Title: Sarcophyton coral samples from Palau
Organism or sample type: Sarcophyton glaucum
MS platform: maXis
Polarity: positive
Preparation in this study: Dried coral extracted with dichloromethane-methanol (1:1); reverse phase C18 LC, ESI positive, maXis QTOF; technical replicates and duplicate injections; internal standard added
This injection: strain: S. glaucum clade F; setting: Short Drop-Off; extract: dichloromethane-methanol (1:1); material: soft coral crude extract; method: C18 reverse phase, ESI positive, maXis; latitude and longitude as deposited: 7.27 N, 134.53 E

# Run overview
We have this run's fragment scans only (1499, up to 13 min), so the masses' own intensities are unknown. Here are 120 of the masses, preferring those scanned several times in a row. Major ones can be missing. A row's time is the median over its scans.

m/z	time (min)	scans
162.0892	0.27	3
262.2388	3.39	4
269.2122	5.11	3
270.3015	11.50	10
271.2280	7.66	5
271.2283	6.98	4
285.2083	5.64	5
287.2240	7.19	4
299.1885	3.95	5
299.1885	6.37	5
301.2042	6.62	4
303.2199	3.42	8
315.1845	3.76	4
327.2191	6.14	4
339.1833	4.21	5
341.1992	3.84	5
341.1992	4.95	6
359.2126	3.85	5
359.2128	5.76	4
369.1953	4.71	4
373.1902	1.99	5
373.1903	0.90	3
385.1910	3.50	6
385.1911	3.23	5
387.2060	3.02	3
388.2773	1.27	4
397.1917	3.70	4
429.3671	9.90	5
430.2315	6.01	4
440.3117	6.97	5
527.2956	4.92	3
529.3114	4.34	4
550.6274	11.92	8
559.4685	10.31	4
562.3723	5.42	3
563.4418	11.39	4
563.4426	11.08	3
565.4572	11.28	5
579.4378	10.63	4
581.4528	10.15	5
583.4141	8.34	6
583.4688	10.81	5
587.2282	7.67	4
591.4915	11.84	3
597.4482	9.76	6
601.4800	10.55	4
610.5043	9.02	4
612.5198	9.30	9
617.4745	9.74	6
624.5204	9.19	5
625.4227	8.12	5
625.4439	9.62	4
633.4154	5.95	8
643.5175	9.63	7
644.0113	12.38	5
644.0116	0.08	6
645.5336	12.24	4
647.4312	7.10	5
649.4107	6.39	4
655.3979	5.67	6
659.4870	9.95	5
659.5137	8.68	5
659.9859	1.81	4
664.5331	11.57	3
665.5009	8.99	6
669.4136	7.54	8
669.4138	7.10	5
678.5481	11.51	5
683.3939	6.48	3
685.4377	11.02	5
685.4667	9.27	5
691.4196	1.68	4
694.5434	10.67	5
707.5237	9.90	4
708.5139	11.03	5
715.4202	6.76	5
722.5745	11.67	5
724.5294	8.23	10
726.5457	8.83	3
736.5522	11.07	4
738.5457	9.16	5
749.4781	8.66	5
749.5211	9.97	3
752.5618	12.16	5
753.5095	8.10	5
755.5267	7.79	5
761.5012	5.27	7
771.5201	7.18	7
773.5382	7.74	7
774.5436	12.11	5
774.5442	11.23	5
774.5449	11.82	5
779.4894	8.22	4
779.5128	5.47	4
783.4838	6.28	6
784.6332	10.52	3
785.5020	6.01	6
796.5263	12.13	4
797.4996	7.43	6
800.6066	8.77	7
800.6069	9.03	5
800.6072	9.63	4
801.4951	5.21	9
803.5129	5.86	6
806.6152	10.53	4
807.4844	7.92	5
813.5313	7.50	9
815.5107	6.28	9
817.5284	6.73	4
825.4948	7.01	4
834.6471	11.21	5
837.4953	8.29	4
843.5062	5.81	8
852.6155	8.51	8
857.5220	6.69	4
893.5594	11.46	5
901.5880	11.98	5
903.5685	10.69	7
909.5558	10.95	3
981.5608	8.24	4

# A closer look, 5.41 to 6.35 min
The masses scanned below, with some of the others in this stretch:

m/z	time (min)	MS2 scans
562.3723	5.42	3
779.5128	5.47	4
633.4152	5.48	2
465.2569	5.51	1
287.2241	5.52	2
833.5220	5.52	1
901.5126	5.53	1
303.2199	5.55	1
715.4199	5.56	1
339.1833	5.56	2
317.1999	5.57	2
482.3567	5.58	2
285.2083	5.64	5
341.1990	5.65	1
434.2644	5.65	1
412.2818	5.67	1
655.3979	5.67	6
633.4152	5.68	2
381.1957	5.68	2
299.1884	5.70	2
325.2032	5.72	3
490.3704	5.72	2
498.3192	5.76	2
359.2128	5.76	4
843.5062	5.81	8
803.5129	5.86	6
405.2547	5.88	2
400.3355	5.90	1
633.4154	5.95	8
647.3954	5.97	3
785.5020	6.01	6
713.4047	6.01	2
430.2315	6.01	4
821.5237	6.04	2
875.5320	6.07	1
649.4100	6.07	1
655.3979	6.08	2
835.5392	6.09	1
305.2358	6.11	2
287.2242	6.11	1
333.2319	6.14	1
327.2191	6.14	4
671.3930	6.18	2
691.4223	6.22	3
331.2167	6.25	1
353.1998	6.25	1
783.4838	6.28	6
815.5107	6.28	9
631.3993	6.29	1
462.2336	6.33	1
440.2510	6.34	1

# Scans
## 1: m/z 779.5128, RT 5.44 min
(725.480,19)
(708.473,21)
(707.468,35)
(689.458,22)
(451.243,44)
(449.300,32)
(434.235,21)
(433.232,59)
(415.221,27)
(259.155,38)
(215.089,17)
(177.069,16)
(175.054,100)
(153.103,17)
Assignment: Losses from the precursor: 3 H2O to 725.480. Small ions: 153.103 C8H13N2O+.

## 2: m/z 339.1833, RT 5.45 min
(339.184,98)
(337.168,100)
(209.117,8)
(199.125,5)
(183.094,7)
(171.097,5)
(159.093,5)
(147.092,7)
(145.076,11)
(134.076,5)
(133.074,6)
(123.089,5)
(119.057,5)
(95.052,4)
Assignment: Small ions: 147.092 C9H11N2+, 145.076 C9H9N2+.

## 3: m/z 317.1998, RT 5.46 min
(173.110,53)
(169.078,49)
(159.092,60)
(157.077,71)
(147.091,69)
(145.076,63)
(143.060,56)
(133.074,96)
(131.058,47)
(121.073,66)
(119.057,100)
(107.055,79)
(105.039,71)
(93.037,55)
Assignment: Small ions: 147.091 C9H11N2+, 145.076 C9H9N2+, 143.060 C9H7N2+.

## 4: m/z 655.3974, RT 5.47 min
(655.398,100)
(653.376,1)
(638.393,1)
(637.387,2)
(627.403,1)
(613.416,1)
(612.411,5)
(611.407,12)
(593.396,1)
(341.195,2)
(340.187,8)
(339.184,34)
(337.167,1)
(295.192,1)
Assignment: C40H56NaO6+; most likely C40H56O6 as [M+Na]+. No structure assigned.

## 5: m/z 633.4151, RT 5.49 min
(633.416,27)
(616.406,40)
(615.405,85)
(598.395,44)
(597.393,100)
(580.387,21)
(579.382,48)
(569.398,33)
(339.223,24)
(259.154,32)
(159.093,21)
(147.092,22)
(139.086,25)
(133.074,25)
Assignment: Ion formula C40H57O6+; adduct and structure open. This ion alone may not settle the call. Some main peaks are unassigned, so the spectrum may be mixed.

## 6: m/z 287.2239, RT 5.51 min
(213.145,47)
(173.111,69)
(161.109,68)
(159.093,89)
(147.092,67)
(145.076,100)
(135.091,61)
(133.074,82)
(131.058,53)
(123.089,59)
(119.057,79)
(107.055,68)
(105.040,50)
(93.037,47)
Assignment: Small ions: 147.092 C9H11N2+, 145.076 C9H9N2+.

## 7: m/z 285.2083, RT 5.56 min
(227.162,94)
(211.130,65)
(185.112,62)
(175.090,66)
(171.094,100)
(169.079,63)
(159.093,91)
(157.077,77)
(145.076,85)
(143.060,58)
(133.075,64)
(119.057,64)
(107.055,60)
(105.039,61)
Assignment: Small ions: 145.076 C9H9N2+, 143.060 C9H7N2+.

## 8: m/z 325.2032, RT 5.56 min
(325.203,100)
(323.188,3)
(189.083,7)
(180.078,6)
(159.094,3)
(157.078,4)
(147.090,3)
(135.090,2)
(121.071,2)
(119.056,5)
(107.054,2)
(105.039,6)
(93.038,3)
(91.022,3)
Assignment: Not annotated.

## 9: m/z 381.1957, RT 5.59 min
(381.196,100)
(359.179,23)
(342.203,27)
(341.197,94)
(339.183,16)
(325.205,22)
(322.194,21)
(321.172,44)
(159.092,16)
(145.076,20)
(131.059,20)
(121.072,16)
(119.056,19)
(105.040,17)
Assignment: Tentative composition C19H22FN8+. A better scan would help confirm this. Some main peaks are unassigned, so the spectrum may be mixed.

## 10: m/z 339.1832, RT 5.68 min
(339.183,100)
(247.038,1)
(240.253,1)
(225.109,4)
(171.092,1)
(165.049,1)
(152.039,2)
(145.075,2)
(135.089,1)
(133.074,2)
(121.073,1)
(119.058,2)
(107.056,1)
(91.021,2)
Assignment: Unassigned.

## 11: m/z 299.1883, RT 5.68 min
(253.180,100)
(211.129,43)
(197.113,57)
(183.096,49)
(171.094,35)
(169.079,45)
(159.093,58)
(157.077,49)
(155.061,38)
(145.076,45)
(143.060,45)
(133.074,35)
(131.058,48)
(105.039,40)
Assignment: Small ions: 145.076 C9H9N2+.

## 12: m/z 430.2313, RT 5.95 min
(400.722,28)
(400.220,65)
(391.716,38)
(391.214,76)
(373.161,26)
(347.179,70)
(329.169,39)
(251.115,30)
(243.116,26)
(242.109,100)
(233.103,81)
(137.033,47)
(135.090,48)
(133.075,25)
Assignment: Losses from the precursor: CH2O to 400.220.

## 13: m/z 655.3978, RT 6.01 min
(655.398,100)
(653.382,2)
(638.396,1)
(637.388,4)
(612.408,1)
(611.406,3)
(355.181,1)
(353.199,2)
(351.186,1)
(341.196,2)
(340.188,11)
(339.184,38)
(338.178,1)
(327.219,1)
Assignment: C40H56NaO6+; most likely C40H56O6 as [M+Na]+. No structure assigned.

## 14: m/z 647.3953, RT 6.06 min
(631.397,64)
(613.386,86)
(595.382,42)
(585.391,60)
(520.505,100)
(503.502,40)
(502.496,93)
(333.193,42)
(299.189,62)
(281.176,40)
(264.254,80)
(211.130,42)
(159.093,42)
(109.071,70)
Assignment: Not annotated.

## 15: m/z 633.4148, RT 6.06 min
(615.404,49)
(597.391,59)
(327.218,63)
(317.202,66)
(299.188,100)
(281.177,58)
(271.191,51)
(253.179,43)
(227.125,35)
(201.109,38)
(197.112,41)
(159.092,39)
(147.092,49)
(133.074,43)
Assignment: Tentative composition C40H57O6+. This ion alone may not settle the call. Some main peaks are unassigned, so the spectrum may be mixed.

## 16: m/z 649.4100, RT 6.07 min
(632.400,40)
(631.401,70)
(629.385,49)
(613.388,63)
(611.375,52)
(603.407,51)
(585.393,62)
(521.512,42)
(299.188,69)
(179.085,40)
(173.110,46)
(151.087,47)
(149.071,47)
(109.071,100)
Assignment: Tentative composition C40H57O7+. A better scan would help confirm this. Some main peaks are unassigned, so the spectrum may be mixed.

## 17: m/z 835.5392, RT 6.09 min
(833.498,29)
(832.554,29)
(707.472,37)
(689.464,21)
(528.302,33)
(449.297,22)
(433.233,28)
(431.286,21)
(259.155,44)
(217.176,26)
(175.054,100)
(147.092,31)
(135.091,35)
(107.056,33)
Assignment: Small ions: 147.092 C9H11N2+.

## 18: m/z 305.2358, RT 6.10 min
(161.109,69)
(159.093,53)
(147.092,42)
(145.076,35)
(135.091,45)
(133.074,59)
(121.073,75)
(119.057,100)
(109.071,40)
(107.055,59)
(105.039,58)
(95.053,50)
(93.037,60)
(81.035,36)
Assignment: Unassigned.

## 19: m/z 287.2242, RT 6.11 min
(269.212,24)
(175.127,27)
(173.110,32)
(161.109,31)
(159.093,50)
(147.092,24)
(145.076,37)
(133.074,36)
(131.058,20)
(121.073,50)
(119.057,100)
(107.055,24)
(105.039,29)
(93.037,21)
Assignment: Losses from the precursor: H2O to 269.212. Small ions: 147.092 C9H11N2+, 145.076 C9H9N2+.

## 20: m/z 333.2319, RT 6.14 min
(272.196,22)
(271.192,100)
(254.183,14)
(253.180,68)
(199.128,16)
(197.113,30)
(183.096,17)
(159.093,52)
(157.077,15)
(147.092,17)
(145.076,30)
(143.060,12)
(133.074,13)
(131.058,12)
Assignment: Small ions: 147.092 C9H11N2+, 145.076 C9H9N2+.

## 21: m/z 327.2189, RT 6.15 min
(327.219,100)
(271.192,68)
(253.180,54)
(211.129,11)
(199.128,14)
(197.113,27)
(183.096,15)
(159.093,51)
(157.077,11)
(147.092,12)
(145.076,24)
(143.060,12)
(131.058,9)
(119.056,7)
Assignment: Small ions: 147.092 C9H11N2+, 145.076 C9H9N2+, 143.060 C9H7N2+.

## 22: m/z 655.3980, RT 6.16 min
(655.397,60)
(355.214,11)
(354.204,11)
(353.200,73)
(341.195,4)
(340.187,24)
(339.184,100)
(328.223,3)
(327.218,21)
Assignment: C40H56NaO6+; most likely C40H56O6 as [M+Na]+. No structure assigned.

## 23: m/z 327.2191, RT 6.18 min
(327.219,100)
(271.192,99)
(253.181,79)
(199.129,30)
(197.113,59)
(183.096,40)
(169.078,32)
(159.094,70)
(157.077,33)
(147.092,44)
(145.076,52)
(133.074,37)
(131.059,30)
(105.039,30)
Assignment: Small ions: 147.092 C9H11N2+, 145.076 C9H9N2+.

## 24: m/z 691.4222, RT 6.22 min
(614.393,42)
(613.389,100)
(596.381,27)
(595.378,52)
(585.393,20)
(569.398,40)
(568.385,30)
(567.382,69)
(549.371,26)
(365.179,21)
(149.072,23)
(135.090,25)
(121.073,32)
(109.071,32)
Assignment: Not annotated.

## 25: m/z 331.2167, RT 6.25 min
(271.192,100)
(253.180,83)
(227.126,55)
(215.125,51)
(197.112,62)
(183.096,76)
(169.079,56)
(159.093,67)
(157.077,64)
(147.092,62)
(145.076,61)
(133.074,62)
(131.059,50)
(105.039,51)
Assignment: Small ions: 147.092 C9H11N2+, 145.076 C9H9N2+.

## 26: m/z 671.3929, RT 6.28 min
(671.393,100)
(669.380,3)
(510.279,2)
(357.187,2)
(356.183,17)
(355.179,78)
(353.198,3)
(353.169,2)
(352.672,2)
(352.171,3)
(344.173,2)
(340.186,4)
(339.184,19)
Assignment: Tentative composition C40H56NaO7+. This ion alone may not settle the call.

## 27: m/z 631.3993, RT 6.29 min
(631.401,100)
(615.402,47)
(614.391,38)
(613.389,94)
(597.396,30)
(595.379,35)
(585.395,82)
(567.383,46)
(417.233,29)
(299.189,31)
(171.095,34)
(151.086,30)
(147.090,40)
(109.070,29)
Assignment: Losses from the precursor: H2O to 613.389, CH2O2 + H2O to 567.383. Small ions: 151.086 C8H11N2O+. Candidate ion formulas, none certain: C32H59N2O8S+, score 0.39.

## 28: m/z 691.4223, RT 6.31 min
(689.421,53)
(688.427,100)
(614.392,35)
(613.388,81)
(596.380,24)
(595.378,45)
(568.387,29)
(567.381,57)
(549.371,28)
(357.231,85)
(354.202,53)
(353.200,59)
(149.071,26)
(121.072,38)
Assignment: No annotation.

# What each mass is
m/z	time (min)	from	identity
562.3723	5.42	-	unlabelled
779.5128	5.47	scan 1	unlabelled
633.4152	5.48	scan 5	probably C40H57O6+ (the spectrum may be mixed)
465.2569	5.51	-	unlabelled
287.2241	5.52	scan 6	unlabelled
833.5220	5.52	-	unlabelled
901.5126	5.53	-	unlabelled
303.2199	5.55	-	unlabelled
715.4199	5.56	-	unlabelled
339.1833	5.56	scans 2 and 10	unlabelled
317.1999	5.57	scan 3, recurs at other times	unlabelled (perhaps background, or a peak's tail)
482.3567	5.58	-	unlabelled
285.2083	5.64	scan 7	unlabelled
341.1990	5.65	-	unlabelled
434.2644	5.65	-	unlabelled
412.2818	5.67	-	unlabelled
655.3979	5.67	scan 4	probably C40H56O6 [M+Na]+
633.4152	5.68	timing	probably [M+H]+ of the molecule that gives 655.3979 (C40H56O6)
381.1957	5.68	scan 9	tentatively C19H22FN8+ (the spectrum may be mixed)
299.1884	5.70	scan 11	unlabelled
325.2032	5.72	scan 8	unlabelled
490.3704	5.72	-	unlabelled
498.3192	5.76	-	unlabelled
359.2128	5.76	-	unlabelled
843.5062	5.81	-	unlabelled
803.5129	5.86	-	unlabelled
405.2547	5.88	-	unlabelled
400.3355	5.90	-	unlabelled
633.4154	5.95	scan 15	tentatively C40H57O6+ (the spectrum may be mixed)
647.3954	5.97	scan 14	unlabelled
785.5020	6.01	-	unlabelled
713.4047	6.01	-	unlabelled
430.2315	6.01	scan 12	unlabelled
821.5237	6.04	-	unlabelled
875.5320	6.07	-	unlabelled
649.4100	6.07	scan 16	tentatively C40H57O7+ (the spectrum may be mixed)
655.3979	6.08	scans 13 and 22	probably C40H56O6 [M+Na]+
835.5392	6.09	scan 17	unlabelled
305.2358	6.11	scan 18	unlabelled
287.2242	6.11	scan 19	unlabelled
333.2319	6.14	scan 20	unlabelled
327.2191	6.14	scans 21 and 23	unlabelled
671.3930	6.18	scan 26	tentatively C40H56NaO7+
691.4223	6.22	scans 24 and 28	unlabelled
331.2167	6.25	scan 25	unlabelled
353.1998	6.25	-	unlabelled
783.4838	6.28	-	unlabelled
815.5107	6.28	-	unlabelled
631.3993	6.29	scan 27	unlabelled
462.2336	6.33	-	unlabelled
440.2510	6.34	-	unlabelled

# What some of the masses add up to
- At 5.67 min, 2 masses probably come from one molecule, C40H56O6: 655.3979 [M+Na]+ and 633.4152 [M+H]+.